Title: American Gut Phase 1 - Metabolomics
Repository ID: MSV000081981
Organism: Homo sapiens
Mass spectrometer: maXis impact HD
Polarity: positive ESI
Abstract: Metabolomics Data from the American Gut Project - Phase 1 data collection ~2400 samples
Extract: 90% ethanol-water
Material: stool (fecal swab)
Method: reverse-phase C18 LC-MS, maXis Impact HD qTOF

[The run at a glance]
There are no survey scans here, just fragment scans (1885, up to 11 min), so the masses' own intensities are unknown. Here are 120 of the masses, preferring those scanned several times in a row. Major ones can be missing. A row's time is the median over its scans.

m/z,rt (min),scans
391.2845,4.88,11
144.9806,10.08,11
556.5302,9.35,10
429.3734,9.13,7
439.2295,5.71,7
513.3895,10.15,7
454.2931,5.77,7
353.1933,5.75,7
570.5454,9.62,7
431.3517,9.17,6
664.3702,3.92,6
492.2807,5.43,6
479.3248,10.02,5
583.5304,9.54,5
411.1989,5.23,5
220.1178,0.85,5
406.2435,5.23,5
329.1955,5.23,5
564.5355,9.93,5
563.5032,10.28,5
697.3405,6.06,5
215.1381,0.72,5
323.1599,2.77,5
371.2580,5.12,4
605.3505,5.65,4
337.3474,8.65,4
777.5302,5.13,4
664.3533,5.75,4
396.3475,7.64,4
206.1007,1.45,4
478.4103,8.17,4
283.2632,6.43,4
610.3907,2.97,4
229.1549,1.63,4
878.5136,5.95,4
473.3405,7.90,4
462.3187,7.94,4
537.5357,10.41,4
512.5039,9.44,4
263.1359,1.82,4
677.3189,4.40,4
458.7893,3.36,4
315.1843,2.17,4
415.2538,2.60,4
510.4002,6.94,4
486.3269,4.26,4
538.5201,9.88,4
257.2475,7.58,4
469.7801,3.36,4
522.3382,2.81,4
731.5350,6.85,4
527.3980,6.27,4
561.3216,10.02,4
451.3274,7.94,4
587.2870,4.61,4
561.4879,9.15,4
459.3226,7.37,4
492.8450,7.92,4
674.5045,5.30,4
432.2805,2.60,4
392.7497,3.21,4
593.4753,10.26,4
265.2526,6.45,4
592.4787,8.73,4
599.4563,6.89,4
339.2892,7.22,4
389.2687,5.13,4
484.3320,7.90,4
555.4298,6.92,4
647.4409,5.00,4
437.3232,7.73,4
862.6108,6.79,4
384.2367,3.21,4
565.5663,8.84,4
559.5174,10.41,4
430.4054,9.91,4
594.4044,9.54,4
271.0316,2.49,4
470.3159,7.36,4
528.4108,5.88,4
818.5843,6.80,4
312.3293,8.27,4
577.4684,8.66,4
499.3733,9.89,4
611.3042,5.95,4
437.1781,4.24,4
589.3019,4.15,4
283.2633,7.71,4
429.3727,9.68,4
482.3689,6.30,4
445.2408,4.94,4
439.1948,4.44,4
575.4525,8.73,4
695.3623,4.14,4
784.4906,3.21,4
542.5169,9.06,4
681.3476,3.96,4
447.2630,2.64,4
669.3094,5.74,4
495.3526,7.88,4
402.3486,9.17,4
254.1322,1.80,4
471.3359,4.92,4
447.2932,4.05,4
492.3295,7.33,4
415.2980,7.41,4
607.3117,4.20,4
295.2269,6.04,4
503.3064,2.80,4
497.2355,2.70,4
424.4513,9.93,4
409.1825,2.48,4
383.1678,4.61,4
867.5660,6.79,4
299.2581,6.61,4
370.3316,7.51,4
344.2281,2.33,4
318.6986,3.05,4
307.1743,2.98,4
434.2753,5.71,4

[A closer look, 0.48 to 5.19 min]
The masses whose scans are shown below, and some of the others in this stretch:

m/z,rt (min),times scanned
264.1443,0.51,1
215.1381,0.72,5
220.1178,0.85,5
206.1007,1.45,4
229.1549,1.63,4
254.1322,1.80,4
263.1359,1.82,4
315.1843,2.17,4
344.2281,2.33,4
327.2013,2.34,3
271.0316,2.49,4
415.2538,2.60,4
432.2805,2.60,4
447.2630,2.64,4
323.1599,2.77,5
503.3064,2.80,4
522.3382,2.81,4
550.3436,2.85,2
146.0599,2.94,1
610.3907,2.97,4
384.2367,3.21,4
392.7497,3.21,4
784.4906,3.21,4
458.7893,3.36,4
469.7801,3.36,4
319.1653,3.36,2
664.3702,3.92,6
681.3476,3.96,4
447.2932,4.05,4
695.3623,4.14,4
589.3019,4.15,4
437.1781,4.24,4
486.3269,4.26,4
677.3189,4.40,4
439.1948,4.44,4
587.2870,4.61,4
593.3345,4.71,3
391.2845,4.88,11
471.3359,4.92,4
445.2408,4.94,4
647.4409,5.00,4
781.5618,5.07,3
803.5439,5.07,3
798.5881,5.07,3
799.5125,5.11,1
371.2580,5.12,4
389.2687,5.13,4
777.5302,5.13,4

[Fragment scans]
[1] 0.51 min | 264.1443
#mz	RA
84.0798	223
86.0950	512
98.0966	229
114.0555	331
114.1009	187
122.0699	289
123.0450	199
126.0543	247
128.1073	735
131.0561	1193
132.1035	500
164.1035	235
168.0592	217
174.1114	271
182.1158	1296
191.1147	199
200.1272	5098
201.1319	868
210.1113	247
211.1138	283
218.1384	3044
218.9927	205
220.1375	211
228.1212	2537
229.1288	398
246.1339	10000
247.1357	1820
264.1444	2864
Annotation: Ion C11H22NO6+, likely [M+H]+ of C11H21NO6; structure open. Class: Carboxylic acids and derivatives.
Chance of each structure for C11H21NO6 [M+H]+:
- 0.19 CC(C)CC(NCC(=O)C(O)C(O)CO)C(=O)O
- 0.11 CC(C)CC(NCC1(O)OCC(O)C1O)C(=O)O (in silico)
- 0.04 CCC(C)C(NCC(=O)C(O)C(O)CO)C(=O)O
- 0.66 not listed
Annotated peaks:
- 128.1073: C7H14NO+
- 200.1272: C10H18NO3+ (loss of CH2O2 + H2O)
- 218.1384: C10H20NO4+ (loss of CH2O2)
- 246.1339: C11H20NO5+ (loss of H2O)
- 264.1444: precursor

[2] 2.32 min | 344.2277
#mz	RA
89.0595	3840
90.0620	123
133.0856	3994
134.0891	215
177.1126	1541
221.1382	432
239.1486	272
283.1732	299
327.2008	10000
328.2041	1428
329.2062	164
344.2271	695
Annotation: [M+NH4]+ of C14H30O8: heptaethylene glycol, OCCOCCOCCOCCOCCOCCOCCO. Class: Organooxygen compounds.
Chance of each structure for C14H30O8 [M+NH4]+:
- 0.97 heptaethylene glycol, OCCOCCOCCOCCOCCOCCOCCO
- 0.03 not listed
Annotated peaks:
- 89.0595: C4H9O2+ (*CCOCCO)
- 177.1126: C8H17O4+ (*CCOCCOCCOCCO)
- 327.2008: C14H31O8+ (loss of NH3)
- 344.2271: precursor

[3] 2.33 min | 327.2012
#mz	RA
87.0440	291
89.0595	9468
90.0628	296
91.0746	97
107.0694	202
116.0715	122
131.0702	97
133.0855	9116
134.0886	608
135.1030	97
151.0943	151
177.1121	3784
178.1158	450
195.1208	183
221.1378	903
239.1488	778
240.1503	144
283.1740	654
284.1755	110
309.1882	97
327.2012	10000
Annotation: Comes out with scan 2, and together they fit one molecule, C14H30O8, as [M+NH4]+ there and [M+H]+ here. That would make the ion C14H31O8+.
Annotated peaks:
- 89.0595: C4H9O2+
- 177.1121: C8H17O4+
- 221.1378: C10H21O5+
- 239.1488: C10H23O6+ (loss of C4H8O2)
- 283.1740: C12H27O7+ (loss of C2H4O)
- 327.2012: precursor

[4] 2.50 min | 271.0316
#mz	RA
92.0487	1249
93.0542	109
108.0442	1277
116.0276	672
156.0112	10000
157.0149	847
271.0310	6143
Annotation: sulfamethizole, C9H10N4O2S2, [M+H]+, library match (level 2). SMILES c1cc(S(=O)(=O)Nc2nnc(C)s2)ccc1N Stereochemistry is not determined. (Benzenoids > Benzene and substituted derivatives).
Annotated peaks:
- 92.0487: C6H6N+ (*c1ccc(N)cc1)
- 108.0442: C6H6NO+
- 116.0276: C3H6N3S+
- 156.0112: C6H6NO2S+ (*S(=O)(=O)c1ccc(N)cc1)
- 271.0310: precursor

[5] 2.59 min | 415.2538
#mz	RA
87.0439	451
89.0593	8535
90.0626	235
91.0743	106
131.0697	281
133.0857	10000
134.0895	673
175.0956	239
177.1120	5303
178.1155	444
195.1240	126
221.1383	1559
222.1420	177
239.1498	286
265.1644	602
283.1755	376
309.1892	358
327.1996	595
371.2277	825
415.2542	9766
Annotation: [M+H]+ of Nonaethylene glycol (C18H38O10); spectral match. OCCOCCOCCOCCOCCOCCOCCOCCOCCO. (Organic oxygen compounds / Organooxygen compounds).
Annotated peaks:
- 87.0439: C4H7O2+
- 89.0593: C4H9O2+ (*CCOCCO)
- 91.0743: C4H11O2+ (*CCOCCO)
- 131.0697: C6H11O3+
- 175.0956: C8H15O4+
- 177.1120: C8H17O4+ (*CCOCCOCCOCCO)
- 221.1383: C10H21O5+ (*CCOCCOCCOCCOCCO)
- 265.1644: C12H25O6+ (*CCOCCOCCOCCOCCOCCO)
- 283.1755: C12H27O7+ (*OCCOCCOCCOCCOCCOCCO)
- 309.1892: C14H29O7+ (*CCOCCOCCOCCOCCOCCOCCO)
- 327.1996: C14H31O8+ (*OCCOCCOCCOCCOCCOCCOCCO)
- 371.2277: C16H35O9+ (loss of C2H4O)
- 415.2542: precursor

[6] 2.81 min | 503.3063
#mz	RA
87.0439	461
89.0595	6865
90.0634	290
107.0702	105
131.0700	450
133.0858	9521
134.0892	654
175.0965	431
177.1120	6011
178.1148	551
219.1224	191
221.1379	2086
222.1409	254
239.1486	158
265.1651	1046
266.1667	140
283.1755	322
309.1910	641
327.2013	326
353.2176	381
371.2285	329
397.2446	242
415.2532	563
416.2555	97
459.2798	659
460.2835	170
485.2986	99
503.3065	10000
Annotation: Putatively undecaethylene glycol (C22H46O12, [M+H]+): OCCOCCOCCOCCOCCOCCOCCOCCOCCOCCOCCO. Compound class: Organooxygen compounds.
Annotated peaks:
- 87.0439: C4H7O2+
- 89.0595: C4H9O2+ (*CCOCCO)
- 107.0702: C4H11O3+ (*OCCOCCO)
- 131.0700: C6H11O3+
- 175.0965: C8H15O4+
- 177.1120: C8H17O4+ (*CCOCCOCCOCCO)
- 221.1379: C10H21O5+ (*CCOCCOCCOCCOCCO)
- 239.1486: C10H23O6+ (*OCCOCCOCCOCCOCCO)
- 283.1755: C12H27O7+ (*OCCOCCOCCOCCOCCOCCO)
- 327.2013: C14H31O8+ (*OCCOCCOCCOCCOCCOCCOCCO)
- 503.3065: precursor

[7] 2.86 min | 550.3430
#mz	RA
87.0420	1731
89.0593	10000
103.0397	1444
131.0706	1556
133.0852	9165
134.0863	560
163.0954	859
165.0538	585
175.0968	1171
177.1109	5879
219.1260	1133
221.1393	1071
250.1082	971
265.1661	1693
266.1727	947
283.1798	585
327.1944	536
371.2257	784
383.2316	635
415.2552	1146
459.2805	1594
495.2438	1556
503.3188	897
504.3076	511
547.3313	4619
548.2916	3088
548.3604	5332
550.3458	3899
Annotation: Ion C23H52NO13+, likely [M+NH4]+ of C23H48O13; structure open.
Annotated peaks:
- 89.0593: C4H9O2+
- 103.0397: C4H7O3+
- 131.0706: C6H11O3+
- 163.0954: C7H15O4+
- 165.0538: C9H9O3+
- 175.0968: C8H15O4+
- 177.1109: C8H17O4+
- 265.1661: C15H23NO3+•
- 371.2257: C16H35O9+
- 415.2552: C21H37NO7+•
- 459.2805: C20H43O11+ (loss of C3H9NO2)
- 550.3458: precursor

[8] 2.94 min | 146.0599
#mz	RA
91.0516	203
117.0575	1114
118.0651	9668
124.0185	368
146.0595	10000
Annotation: Ion formula C9H8NO+; adduct and structure open.
Annotated peaks:
- 117.0575: C8H7N+•
- 118.0651: C8H8N+ (loss of CO)
- 146.0595: precursor

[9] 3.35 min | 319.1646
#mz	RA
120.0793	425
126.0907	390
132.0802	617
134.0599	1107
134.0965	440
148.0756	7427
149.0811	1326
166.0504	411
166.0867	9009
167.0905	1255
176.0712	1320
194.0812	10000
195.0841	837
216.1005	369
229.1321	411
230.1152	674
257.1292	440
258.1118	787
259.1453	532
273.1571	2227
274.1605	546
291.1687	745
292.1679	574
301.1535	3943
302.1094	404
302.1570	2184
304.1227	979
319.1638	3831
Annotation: Ion C17H23N2O4+, likely [M+H]+ of C17H22N2O4; structure open.
Annotated peaks:
- 132.0802: C9H10N+
- 134.0599: C8H8NO+
- 134.0965: C9H12N+
- 148.0756: C9H10NO+
- 166.0504: C8H8NO3+
- 166.0867: C9H12NO2+
- 176.0712: C10H10NO2+
- 194.0812: C10H12NO3+
- 229.1321: C14H17N2O+ (loss of C3H6O3)
- 258.1118: C15H16NO3+ (loss of C2H7NO)
- 291.1687: C16H23N2O3+ (loss of CO)
- 301.1535: C17H21N2O3+ (loss of H2O)
- 319.1638: precursor

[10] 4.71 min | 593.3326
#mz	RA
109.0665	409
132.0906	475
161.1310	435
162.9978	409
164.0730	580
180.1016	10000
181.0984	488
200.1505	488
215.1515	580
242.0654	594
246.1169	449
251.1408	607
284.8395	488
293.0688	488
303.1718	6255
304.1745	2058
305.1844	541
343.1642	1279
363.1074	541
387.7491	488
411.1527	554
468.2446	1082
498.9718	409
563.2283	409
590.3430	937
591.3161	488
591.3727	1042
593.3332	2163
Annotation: Ion C33H45N4O6+, likely [M+H]+ of C33H44N4O6; structure open.
Chance of each structure for C33H44N4O6 [M+H]+:
- 0.50 Urobilinogen, CCC1=C(C)C(Cc2[nH]c(Cc3[nH]c(CC4NC(=O)C(C)=C4CC)c(C)c3CCC(=O)O)c(CCC(=O)O)c2C)NC1=O
- 0.06 CCC1=C(C)C(Cc2[nH]c(Cc3[nH]c(CC4NC(=O)C(CC)=C4C)c(C)c3CCC(=O)O)c(CCC(=O)O)c2C)NC1=O
- 0.44 not listed
Annotated peaks:
- 162.9978: C3H3N2O6+
- 180.1016: C10H14NO2+
- 242.0654: C10H12NO6+
- 303.1718: C20H21N3+•
- 305.1844: C17H25N2O3+
- 343.1642: C19H23N2O4+
- 363.1074: C19H15N4O4+
- 411.1527: C22H23N2O6+
- 593.3332: precursor

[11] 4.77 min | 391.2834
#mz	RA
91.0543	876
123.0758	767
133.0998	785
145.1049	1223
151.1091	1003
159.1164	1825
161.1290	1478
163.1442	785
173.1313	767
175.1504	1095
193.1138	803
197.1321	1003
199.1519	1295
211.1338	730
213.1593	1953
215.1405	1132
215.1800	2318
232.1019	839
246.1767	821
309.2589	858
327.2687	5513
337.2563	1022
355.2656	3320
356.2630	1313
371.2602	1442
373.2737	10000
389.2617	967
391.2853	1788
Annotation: Ion formula C24H39O4+; adduct and structure open. Class: Steroids and steroid derivatives.
Chance of each structure for C24H38O4 [M+H]+:
- 0.07 12-Ketolithocholic acid, CC(CCC(=O)O)C1CCC2C3CCC4CC(O)CCC4(C)C3CC(=O)C12C
- 0.04 CC(CCC(=O)O)C1CCC2C3CCC4CCCCC4(C)C3C(=O)C(O)C12C
- 0.03 7alpha-hydroxy-3-oxo-5beta-cholan-24-oate, CC(CCC(=O)O)C1CCC2C3C(O)CC4CC(=O)CCC4(C)C3CCC12C
- 0.03 3a,7k-chenodeoxy-cholic-acid, CC(CCC(=O)O)C1CCC2C3C(=O)CC4CC(O)CCC4(C)C3CCC12C
- 0.83 not listed
Annotated peaks:
- 91.0543: C7H7+
- 159.1164: C12H15+
- 173.1313: C13H17+
- 197.1321: C15H17+
- 215.1800: C16H23+
- 327.2687: C23H35O+ (loss of CH2O2 + H2O)
- 373.2737: C24H37O3+ (loss of H2O)
- 391.2853: precursor

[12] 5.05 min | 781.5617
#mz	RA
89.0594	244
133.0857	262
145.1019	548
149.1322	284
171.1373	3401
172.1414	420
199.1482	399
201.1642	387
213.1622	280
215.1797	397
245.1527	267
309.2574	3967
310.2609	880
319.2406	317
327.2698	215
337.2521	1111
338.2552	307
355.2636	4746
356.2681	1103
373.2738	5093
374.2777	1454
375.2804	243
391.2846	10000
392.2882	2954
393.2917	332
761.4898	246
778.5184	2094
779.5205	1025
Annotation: Ion formula C48H77O8+; adduct and structure open. Class: Steroids and steroid derivatives.
Annotated peaks:
- 171.1373: C10H19O2+
- 309.2574: C23H33+
- 337.2521: C24H33O+
- 355.2636: C24H35O2+
- 373.2738: C24H37O3+
- 391.2846: C24H39O4+

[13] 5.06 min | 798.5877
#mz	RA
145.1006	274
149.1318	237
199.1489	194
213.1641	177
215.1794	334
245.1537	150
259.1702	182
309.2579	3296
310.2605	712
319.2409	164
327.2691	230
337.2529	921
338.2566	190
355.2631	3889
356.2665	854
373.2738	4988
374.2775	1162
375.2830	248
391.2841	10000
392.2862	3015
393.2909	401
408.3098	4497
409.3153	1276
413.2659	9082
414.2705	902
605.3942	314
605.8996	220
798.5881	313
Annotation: Ion formula C48H80NO8+; adduct and structure open. Another ion of the same compound would help confirm this.
Annotated peaks:
- 309.2579: C23H33+
- 337.2529: C24H33O+
- 355.2631: C24H35O2+
- 373.2738: C24H37O3+
- 391.2841: C24H39O4+
- 408.3098: C24H42NO4+
- 798.5881: precursor

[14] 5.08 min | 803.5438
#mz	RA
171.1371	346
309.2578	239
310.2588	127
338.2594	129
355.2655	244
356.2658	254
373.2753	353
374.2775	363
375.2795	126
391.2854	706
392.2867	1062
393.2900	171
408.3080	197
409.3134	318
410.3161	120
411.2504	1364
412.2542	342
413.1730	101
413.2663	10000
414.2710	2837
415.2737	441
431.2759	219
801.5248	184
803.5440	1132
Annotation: Ion formula C48H76NaO8+; adduct and structure open. Class: Steroids and steroid derivatives.
Annotated peaks:
- 411.2504: C24H36NaO4+
- 803.5440: precursor

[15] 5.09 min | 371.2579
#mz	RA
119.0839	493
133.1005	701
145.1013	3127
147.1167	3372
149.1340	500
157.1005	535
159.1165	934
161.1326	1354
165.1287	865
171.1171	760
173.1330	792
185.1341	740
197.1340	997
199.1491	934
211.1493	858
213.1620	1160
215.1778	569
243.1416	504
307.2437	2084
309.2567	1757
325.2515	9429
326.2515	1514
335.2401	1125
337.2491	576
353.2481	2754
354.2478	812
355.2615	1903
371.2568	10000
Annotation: Ion formula C24H35O3+; adduct and structure open. Class: Steroids and steroid derivatives. May be an in-source fragment.
Annotated peaks:
- 145.1013: C11H13+
- 147.1167: C11H15+
- 157.1005: C12H13+
- 159.1165: C12H15+
- 161.1326: C12H17+
- 171.1171: C13H15+
- 173.1330: C13H17+
- 309.2567: C23H33+ (loss of CH2O3)
- 325.2515: C23H33O+ (loss of CH2O2)
- 353.2481: C24H33O2+ (loss of H2O)
- 371.2568: precursor

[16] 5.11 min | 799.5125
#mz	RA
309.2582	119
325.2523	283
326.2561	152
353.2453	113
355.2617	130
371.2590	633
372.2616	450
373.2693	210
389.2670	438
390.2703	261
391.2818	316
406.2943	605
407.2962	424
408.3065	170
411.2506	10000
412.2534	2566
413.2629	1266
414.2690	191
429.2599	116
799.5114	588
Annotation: Ion formula C48H72NaO8+; adduct and structure open. Class: Steroids and steroid derivatives.
Annotated peaks:
- 389.2670: C24H37O4+
- 799.5114: precursor

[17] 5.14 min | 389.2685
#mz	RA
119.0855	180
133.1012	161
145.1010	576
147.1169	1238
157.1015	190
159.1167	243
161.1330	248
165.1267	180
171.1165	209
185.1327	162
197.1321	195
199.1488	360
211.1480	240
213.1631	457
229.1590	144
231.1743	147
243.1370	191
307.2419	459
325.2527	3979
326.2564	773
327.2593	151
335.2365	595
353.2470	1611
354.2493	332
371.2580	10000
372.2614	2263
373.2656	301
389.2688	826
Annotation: Ion formula C24H37O4+; adduct and structure open. Class: Steroids and steroid derivatives.
Annotated peaks:
- 145.1010: C11H13+
- 147.1169: C11H15+
- 213.1631: C16H21+
- 307.2419: C23H31+
- 325.2527: C23H33O+ (loss of CH2O2 + H2O)
- 335.2365: C24H31O+ (loss of 3 H2O)
- 353.2470: C24H33O2+ (loss of 2 H2O)
- 371.2580: C24H35O3+ (loss of H2O)
- 389.2688: precursor

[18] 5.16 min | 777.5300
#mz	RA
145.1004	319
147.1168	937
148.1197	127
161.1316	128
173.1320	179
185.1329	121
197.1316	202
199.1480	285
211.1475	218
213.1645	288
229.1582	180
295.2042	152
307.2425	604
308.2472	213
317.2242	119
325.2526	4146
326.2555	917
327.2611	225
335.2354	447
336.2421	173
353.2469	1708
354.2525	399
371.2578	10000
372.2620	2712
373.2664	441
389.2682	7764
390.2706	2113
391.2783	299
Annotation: Ion formula C48H73O8+; adduct and structure open. Class: Steroids and steroid derivatives.
Annotated peaks:
- 147.1168: C11H15+
- 307.2425: C23H31+
- 325.2526: C23H33O+
- 335.2354: C24H31O+
- 353.2469: C24H33O2+
- 371.2578: C24H35O3+
- 389.2682: C24H37O4+

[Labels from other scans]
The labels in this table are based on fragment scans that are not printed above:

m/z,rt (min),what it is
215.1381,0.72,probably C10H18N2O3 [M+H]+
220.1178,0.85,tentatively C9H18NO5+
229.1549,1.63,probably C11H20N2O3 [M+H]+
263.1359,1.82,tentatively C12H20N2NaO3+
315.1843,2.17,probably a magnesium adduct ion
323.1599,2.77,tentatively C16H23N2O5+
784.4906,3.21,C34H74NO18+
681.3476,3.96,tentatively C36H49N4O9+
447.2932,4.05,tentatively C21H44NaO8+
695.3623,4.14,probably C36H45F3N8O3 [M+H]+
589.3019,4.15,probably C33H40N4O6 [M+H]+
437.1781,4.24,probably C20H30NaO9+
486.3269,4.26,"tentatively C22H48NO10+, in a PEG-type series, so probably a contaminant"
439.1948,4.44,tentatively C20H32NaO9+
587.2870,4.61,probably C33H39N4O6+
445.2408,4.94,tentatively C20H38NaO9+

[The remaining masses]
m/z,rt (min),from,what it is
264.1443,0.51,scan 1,probably C11H21NO6 [M+H]+
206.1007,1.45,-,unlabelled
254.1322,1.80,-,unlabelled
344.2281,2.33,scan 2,"heptaethylene glycol, C14H30O8 [M+NH4]+, usually a lab contaminant"
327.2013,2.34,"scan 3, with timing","probably [M+H]+ of the molecule that gives 344.2281 (heptaethylene glycol), usually a lab contaminant"
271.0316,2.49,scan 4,"putatively sulfamethizole, C9H10N4O2S2 [M+H]+, often an added standard"
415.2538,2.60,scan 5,"putatively Nonaethylene glycol, C18H38O10 [M+H]+, usually a lab contaminant"
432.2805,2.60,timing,"probably [M+NH4]+ of the molecule that gives 415.2538 (putatively Nonaethylene glycol), usually a lab contaminant"
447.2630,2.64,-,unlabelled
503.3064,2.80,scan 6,"putatively undecaethylene glycol, C22H46O12 [M+H]+, usually a lab contaminant"
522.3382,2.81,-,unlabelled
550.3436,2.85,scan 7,probably C23H48O13 [M+NH4]+
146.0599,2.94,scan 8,C9H8NO+
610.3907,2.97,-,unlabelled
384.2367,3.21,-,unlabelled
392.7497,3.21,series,"probably a PEG-type polymer or detergent, in a series 44.026 Da apart in neutral mass"
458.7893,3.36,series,"probably a PEG-type polymer or detergent, in a series 44.026 Da apart in neutral mass"
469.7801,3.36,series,"probably a PEG-type polymer or detergent, in a series 44.026 Da apart in neutral mass"
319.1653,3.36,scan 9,probably C17H22N2O4 [M+H]+
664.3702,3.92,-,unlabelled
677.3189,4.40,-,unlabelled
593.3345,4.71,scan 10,probably C33H44N4O6 [M+H]+
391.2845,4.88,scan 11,C24H39O4+
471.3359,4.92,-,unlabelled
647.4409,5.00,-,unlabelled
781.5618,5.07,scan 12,C48H77O8+
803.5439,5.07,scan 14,C48H76NaO8+
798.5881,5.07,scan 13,probably C48H80NO8+
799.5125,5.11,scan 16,C48H72NaO8+
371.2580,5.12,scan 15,C24H35O3+
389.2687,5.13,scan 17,C24H37O4+
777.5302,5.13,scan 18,C48H73O8+

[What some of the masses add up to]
- At 2.33 min, 2 masses probably come from one molecule, heptaethylene glycol (C14H30O8), usually a lab contaminant: 344.2281 [M+NH4]+ and 327.2013 [M+H]+.
- At 2.60 min, 2 masses probably come from one molecule, putatively Nonaethylene glycol (C18H38O10), usually a lab contaminant: 415.2538 [M+H]+ and 432.2805 [M+NH4]+.